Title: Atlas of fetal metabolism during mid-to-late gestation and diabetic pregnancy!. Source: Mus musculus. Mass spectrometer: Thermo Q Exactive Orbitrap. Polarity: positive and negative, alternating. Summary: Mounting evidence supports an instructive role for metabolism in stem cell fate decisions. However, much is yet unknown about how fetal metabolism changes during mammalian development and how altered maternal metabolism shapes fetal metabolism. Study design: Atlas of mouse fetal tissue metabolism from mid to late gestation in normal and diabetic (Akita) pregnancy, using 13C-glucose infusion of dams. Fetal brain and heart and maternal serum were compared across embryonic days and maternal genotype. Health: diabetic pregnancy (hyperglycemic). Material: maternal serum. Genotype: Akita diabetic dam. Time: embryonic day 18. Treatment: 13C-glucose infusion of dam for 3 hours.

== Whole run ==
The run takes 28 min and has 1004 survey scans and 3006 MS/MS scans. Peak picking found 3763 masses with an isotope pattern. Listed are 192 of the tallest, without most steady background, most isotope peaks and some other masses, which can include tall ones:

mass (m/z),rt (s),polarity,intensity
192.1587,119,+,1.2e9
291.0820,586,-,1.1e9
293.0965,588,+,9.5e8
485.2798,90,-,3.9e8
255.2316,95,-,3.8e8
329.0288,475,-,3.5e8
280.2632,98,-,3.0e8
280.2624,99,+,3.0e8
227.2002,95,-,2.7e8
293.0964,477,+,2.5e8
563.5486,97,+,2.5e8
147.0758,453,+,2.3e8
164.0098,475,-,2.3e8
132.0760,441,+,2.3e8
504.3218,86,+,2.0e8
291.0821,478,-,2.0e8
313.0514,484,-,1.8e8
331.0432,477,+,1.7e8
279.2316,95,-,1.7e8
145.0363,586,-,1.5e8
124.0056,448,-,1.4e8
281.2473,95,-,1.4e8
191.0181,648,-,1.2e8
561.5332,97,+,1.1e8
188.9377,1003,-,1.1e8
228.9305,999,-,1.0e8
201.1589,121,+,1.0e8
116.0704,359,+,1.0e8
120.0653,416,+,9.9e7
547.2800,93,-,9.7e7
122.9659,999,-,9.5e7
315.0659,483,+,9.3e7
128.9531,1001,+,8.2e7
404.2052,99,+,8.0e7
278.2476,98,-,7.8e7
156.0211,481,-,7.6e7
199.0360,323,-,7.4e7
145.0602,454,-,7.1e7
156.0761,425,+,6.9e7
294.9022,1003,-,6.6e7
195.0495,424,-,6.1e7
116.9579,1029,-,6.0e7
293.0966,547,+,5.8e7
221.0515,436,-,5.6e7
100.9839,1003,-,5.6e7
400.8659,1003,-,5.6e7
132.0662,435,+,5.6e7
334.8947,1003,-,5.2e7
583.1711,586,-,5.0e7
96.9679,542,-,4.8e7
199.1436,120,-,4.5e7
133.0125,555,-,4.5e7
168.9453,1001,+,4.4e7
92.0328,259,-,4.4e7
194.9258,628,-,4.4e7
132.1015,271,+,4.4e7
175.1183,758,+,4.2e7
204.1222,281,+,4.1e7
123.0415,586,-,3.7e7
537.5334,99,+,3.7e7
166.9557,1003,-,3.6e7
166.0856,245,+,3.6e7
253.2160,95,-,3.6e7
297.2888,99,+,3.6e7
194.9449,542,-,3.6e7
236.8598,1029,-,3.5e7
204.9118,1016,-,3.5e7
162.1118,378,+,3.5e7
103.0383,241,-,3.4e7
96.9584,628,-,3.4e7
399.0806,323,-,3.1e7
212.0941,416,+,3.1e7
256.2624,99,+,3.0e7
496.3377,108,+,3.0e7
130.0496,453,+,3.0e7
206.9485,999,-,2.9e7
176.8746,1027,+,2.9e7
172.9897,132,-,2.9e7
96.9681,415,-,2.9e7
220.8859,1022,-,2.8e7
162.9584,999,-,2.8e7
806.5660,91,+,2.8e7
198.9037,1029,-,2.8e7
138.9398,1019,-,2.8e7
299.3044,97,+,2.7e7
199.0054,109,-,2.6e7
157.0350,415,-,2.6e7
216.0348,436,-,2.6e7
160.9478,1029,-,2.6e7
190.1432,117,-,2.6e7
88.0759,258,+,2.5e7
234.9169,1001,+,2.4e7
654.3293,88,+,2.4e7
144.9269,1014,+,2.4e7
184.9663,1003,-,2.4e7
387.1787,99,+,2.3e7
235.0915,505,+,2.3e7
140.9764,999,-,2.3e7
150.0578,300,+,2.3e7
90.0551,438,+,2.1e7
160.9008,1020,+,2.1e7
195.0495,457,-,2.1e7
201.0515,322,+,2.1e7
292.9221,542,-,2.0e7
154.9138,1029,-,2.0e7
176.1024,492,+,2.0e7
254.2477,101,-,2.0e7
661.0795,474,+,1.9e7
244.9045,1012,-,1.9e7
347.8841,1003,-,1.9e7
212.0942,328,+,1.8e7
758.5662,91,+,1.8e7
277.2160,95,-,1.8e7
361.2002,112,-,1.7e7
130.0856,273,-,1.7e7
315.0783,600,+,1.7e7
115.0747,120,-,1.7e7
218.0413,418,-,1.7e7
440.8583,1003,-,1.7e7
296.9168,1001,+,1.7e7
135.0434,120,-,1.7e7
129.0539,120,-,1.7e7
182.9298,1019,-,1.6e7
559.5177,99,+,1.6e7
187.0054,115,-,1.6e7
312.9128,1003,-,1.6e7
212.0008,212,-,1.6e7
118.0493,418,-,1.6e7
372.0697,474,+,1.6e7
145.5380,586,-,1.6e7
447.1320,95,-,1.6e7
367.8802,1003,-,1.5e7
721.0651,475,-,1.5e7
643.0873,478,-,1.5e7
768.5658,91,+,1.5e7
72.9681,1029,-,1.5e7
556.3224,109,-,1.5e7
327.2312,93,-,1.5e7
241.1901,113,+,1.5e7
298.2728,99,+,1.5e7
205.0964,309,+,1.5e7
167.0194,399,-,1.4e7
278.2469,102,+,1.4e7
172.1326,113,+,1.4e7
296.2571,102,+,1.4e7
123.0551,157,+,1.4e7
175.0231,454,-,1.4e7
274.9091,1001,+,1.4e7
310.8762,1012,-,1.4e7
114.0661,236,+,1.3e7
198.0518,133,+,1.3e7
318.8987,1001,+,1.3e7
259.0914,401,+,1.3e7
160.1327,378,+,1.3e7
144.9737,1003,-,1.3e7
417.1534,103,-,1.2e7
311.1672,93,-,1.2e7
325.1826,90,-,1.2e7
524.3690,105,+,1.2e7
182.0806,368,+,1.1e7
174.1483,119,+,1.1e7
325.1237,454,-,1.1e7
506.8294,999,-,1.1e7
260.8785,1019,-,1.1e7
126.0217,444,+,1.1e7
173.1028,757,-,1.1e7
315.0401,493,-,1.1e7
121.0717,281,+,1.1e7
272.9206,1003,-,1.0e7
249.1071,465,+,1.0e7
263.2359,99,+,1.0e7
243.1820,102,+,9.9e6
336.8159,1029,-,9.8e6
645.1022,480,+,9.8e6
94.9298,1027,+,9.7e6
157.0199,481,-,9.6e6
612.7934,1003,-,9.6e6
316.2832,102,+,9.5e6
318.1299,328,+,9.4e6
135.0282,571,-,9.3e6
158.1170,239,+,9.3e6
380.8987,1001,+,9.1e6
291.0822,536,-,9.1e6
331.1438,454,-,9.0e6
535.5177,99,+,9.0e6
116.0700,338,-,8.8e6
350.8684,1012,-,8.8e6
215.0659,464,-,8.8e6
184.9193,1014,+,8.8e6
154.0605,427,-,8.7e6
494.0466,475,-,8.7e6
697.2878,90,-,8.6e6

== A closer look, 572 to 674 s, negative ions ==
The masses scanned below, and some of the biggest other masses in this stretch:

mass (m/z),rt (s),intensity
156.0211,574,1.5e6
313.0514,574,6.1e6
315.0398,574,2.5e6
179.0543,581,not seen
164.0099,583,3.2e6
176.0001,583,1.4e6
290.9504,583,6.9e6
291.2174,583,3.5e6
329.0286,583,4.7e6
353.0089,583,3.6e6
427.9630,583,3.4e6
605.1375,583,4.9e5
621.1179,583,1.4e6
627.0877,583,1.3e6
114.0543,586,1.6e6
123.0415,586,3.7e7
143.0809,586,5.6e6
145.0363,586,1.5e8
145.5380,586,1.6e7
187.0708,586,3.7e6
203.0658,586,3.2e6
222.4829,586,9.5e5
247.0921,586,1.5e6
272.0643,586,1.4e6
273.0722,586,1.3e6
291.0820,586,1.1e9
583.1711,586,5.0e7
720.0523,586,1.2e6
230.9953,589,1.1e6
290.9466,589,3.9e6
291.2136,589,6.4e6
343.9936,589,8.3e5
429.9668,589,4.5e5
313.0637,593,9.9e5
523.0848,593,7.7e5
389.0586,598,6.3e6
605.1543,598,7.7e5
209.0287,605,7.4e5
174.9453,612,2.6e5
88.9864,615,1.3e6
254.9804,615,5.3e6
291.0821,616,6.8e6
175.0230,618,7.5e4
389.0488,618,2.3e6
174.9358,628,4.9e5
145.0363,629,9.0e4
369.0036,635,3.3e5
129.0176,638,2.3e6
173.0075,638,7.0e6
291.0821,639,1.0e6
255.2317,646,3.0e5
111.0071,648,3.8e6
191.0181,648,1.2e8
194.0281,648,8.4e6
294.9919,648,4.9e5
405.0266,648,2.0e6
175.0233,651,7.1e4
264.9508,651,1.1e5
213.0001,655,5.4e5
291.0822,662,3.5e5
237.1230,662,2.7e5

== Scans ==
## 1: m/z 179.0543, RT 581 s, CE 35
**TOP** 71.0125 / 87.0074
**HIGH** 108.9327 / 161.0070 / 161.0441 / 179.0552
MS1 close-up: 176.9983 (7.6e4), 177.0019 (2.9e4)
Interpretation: Neutral losses: H2O to 161.0441. Ion C6H11O6-, likely [M-H]- of C6H12O6; structure open.

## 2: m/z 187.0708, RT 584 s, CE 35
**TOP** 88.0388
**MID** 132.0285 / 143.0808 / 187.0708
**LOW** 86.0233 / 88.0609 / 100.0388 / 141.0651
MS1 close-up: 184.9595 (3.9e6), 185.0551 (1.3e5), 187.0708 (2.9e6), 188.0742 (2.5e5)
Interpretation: Neutral losses: CO2 to 143.0808. Tentative composition C7H11N2O4-. Another ion of the same compound would help confirm this. Some main peaks are unassigned, so the spectrum may be mixed.

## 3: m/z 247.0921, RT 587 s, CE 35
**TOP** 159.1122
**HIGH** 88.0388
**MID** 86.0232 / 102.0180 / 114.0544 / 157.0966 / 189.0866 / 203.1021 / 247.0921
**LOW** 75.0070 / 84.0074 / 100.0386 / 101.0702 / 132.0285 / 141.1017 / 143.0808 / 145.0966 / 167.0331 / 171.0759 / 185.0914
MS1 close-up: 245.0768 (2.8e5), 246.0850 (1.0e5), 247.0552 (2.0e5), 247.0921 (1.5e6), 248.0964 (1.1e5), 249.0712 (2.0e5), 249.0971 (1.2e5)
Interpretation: Neutral losses: CO2 to 203.1021. Assigned product ions: 203.1021 C8H15N2O4-, 189.0866 C7H13N2O4-. Ion formula C9H15N2O6-; adduct and structure open. Some main peaks are unassigned, so the spectrum may be mixed.

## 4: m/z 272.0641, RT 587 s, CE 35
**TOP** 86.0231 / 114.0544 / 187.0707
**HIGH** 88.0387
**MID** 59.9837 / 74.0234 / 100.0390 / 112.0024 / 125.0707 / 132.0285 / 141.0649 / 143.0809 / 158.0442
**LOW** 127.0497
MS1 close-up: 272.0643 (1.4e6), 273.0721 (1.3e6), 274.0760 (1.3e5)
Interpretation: Unassigned.

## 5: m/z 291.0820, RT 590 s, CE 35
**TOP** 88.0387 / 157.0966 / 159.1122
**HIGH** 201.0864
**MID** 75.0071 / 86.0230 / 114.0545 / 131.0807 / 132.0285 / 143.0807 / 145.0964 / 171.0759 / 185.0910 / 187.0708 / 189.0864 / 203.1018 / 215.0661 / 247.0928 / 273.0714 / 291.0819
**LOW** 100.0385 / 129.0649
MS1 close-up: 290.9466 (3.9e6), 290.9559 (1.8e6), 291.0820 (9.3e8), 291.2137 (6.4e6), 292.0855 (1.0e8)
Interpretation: Neutral losses: H2O to 273.0714. Fragment formulas: 273.0714 C10H13N2O7-, 247.0928 C9H15N2O6-, 215.0661 C8H11N2O5-, 201.0864 C8H13N2O4-. Ion formula C10H15N2O8-; adduct and structure open.

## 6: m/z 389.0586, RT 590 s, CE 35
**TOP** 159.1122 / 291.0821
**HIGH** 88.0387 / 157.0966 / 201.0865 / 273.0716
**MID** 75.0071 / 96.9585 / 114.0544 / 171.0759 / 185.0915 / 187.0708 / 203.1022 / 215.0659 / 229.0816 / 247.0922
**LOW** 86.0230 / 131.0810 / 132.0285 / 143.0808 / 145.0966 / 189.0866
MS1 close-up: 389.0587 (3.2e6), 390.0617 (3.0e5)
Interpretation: Neutral losses: H3PO4 to 291.0821. Tentative composition C10H18N2O12P-.

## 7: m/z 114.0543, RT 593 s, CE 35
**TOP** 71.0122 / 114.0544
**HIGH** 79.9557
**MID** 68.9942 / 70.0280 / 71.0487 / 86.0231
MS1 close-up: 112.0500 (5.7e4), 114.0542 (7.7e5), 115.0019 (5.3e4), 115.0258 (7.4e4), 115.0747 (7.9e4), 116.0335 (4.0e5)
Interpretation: Neutral losses: C2H4 to 86.0231, HNCO to 71.0487.

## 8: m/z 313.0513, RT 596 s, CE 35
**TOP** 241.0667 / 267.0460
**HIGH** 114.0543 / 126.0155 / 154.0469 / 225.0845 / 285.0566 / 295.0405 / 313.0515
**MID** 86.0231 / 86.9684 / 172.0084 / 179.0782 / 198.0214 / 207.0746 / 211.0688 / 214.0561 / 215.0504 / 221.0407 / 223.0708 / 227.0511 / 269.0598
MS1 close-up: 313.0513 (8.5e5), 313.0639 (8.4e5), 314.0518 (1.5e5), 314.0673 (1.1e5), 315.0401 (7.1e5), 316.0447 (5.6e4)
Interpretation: Neutral losses: H2O to 295.0405, CO to 285.0566, CH2O2 to 267.0460, C3H2O3 to 227.0511.

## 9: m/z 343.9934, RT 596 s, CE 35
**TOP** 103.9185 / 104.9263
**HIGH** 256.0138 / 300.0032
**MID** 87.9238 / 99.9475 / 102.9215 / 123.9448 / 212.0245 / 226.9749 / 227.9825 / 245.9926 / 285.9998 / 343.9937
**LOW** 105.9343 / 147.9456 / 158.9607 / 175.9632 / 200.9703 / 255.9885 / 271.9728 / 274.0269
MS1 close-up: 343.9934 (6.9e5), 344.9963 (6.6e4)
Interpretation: Reads as inorganic or metal-containing ion.

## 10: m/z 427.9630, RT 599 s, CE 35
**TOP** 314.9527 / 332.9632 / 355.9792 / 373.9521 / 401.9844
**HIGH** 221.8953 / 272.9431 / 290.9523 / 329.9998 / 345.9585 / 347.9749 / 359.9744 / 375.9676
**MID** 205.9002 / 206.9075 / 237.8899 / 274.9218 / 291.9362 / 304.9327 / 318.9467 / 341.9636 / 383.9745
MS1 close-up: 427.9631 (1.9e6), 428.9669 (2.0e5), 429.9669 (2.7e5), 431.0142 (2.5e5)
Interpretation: Reads as inorganic or metal-containing ion.

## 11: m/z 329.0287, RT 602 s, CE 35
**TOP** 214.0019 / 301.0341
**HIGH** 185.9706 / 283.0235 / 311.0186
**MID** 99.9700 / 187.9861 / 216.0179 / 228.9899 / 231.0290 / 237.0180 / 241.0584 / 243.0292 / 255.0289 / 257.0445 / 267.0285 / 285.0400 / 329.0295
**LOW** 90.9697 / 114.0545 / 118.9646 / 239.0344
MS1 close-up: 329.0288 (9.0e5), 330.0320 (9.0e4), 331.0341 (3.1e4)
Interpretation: Neutral losses: H2O to 311.0186, CO to 301.0341, CH2O2 to 283.0235, C2H2O3 to 255.0289. Tentative composition C16H9O8-. This spectrum alone may not be enough to confirm it.

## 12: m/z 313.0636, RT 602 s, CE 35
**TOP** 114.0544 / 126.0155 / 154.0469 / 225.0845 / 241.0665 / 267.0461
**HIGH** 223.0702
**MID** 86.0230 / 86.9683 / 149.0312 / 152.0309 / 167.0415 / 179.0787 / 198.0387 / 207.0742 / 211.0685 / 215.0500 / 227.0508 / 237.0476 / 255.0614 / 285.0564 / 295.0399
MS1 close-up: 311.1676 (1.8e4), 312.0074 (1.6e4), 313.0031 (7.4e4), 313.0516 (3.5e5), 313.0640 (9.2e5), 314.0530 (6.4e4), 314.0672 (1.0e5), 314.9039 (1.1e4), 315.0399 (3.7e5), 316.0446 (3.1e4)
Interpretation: Ion formula C10H14N2NaO8-; adduct and structure open. Class: Carboxylic acids and derivatives. Another ion of the same compound would help confirm this.

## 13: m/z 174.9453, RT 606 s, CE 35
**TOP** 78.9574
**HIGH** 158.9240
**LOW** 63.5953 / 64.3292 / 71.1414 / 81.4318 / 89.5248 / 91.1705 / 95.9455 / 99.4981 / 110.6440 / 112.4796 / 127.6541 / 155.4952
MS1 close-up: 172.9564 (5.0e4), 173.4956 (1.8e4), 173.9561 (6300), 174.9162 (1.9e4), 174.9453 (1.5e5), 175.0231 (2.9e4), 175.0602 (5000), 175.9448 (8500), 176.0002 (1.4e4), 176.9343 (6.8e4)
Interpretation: Reads as inorganic or metal-containing ion. This scan alone may not settle the call.

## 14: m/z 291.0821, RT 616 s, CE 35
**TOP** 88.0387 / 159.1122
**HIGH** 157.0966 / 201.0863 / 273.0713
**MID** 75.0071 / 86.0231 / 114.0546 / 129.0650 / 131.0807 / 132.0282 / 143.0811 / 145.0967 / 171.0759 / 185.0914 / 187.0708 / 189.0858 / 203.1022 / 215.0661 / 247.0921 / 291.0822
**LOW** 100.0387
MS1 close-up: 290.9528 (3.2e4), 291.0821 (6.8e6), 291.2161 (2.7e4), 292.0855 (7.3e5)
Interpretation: Neutral losses: H2O to 273.0713. Best structure, with high confidence: EDTA, O=C(O)CN(CCN(CC(=O)O)CC(=O)O)CC(=O)O (C10H16N2O8, [M-H]-).

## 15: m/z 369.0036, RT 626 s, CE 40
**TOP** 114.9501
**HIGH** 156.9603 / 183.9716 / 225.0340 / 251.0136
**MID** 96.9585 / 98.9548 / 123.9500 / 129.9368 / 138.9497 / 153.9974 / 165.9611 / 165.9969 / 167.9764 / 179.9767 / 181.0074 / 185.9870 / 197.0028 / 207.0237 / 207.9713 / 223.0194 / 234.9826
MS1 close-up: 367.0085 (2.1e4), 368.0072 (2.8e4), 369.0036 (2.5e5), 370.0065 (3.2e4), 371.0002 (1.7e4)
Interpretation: Reads as inorganic or metal-containing ion.

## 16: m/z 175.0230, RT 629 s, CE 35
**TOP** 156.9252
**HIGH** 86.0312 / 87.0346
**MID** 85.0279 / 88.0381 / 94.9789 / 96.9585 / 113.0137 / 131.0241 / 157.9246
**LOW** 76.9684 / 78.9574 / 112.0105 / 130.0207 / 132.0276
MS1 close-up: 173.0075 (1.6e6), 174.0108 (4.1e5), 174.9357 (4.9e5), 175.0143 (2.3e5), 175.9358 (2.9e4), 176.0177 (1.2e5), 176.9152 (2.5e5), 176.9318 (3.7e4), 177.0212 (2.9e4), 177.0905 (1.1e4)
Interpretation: Ion formula C6H7O6-; adduct and structure open. This scan alone may not settle the call. Some main peaks are unassigned, so the spectrum may be mixed. The spectrum may be mixed.

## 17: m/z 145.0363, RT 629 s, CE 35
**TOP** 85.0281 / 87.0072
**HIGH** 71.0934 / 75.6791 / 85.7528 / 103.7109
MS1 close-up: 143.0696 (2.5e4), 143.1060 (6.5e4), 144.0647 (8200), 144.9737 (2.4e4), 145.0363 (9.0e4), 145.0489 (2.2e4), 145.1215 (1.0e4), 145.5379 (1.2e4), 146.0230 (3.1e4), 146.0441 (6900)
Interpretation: Tentative composition C3H5N4O3-.
Chance of each structure for C3H6N4O3 [M-H]-: Triuret, NC(=O)NC(=O)NC(N)=O 39% | other 61%

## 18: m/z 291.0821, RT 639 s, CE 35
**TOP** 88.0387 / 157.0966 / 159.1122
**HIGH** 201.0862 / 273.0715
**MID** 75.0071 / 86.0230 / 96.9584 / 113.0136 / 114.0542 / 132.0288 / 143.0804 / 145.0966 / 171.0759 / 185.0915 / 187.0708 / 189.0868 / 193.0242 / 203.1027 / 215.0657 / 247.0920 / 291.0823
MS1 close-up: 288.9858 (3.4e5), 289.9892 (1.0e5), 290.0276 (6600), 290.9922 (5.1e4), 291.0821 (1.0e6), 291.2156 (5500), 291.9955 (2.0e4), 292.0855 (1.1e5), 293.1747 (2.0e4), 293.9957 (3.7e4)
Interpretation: Neutral losses: H2O to 273.0715. Best structure, with high confidence: EDTA, O=C(O)CN(CCN(CC(=O)O)CC(=O)O)CC(=O)O (C10H16N2O8, [M-H]-).

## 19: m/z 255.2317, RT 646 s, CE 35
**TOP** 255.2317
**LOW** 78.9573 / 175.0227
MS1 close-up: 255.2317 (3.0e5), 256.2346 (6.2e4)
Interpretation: Ion formula C16H31O2-; adduct and structure open. This scan alone may not settle the call.

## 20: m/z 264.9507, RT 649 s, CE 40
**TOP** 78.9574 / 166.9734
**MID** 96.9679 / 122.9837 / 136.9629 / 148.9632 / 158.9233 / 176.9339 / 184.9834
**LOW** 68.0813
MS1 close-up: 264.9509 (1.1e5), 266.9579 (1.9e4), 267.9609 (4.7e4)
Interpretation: Tentatively 2,3-Bisphosphoglyceric acid, O=C(O)C(COP(=O)(O)O)OP(=O)(O)O (C3H8O10P2, [M-H]-). Some main peaks are unassigned, so the spectrum may be mixed.

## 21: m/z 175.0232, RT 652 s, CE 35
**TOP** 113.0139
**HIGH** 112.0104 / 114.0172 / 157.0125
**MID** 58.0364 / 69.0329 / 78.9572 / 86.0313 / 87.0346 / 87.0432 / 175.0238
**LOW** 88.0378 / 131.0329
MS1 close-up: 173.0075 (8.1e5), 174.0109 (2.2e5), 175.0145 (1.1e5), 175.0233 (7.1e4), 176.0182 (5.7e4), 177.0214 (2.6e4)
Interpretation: Neutral losses: H2O to 157.0125. Ion formula C6H7O6-; adduct and structure open. This scan alone may not settle the call. Some main peaks are unassigned, so the spectrum may be mixed. The spectrum may be mixed.

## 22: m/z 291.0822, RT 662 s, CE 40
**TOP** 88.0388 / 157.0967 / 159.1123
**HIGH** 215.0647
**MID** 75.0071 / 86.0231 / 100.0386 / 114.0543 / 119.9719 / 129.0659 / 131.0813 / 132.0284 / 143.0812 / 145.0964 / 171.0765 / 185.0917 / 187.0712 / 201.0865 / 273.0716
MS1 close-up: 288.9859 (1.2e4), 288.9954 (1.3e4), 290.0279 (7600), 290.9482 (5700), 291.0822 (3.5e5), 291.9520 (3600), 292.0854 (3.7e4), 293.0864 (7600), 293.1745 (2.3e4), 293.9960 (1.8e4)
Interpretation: Neutral losses: H2O to 273.0716. Best structure, with high confidence: EDTA, O=C(O)CN(CCN(CC(=O)O)CC(=O)O)CC(=O)O (C10H16N2O8, [M-H]-).

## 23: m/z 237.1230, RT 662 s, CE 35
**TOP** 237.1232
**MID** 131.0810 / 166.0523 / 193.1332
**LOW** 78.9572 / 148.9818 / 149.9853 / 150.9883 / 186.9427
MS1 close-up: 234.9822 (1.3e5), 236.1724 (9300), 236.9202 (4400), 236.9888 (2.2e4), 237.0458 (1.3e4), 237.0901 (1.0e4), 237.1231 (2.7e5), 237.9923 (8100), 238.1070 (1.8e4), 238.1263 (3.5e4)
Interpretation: Neutral losses: CO2 to 193.1332. Tentative composition C12H17N2O3-. This scan alone may not settle the call.

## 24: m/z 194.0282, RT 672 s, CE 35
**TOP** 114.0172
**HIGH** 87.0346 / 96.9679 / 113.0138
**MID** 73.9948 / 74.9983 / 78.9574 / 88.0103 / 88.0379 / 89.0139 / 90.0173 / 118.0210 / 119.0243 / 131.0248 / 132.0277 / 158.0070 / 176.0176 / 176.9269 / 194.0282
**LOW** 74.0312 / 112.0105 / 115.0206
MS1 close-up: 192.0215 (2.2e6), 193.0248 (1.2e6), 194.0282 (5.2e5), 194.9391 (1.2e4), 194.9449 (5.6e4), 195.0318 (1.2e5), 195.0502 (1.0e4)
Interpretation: Neutral losses: H2O to 176.0176, 2 H2O to 158.0070.

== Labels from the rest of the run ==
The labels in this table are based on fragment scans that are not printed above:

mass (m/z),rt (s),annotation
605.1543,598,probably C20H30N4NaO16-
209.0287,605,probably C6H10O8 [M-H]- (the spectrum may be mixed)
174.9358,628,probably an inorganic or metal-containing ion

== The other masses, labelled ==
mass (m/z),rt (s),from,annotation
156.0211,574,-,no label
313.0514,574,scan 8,no label
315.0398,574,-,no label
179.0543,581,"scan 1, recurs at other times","probably C6H12O6 [M-H]- (not in the survey scan, so doubtful) (perhaps background, or a peak's tail)"
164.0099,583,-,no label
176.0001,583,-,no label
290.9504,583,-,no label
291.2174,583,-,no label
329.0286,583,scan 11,tentatively C16H9O8-
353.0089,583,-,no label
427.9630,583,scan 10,probably an inorganic or metal-containing ion
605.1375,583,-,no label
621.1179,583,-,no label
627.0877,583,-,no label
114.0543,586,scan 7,no label
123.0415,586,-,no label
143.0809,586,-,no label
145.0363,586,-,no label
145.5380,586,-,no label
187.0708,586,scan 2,tentatively C7H11N2O4- (the spectrum may be mixed)
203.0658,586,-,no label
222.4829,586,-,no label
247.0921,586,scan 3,probably C9H15N2O6- (the spectrum may be mixed)
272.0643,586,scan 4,no label
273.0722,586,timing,probably [M-H-H2O]- of the molecule that gives 291.0820 (C10H16N2O8)
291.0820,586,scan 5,"probably C10H15N2O8-, which with 273.0722 and 583.1711 fits [M-H]- of C10H16N2O8"
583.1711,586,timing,probably [2M-H]- of the molecule that gives 291.0820 (C10H16N2O8)
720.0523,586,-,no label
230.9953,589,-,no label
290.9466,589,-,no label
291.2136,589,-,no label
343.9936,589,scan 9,probably an inorganic or metal-containing ion
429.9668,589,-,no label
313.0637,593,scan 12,probably C10H14N2NaO8-
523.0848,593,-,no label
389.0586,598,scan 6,tentatively C10H18N2O12P-
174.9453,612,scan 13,probably an inorganic or metal-containing ion
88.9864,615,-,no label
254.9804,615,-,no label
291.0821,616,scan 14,"likely EDTA, C10H16N2O8 [M-H]-, usually a lab contaminant"
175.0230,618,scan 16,probably C6H7O6- (the spectrum may be mixed)
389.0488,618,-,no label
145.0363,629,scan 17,tentatively C3H5N4O3-
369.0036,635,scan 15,probably an inorganic or metal-containing ion
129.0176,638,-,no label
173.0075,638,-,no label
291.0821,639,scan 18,"likely EDTA, C10H16N2O8 [M-H]-, usually a lab contaminant"
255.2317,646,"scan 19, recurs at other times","probably C16H31O2- (perhaps background, or a peak's tail)"
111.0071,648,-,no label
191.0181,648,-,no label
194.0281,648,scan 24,no label
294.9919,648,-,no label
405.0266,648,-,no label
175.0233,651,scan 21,probably C6H7O6- (the spectrum may be mixed)
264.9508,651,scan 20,"tentatively 2,3-Bisphosphoglyceric acid, C3H8O10P2 [M-H]- (the spectrum may be mixed)"
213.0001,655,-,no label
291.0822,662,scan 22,"likely EDTA, C10H16N2O8 [M-H]-, usually a lab contaminant"
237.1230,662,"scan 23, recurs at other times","tentatively C12H17N2O3- (perhaps background, or a peak's tail)"

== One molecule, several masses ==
- At 586 s, 3 masses probably come from one molecule, C10H16N2O8: 291.0820 [M-H]-, 273.0722 [M-H-H2O]- and 583.1711 [2M-H]-.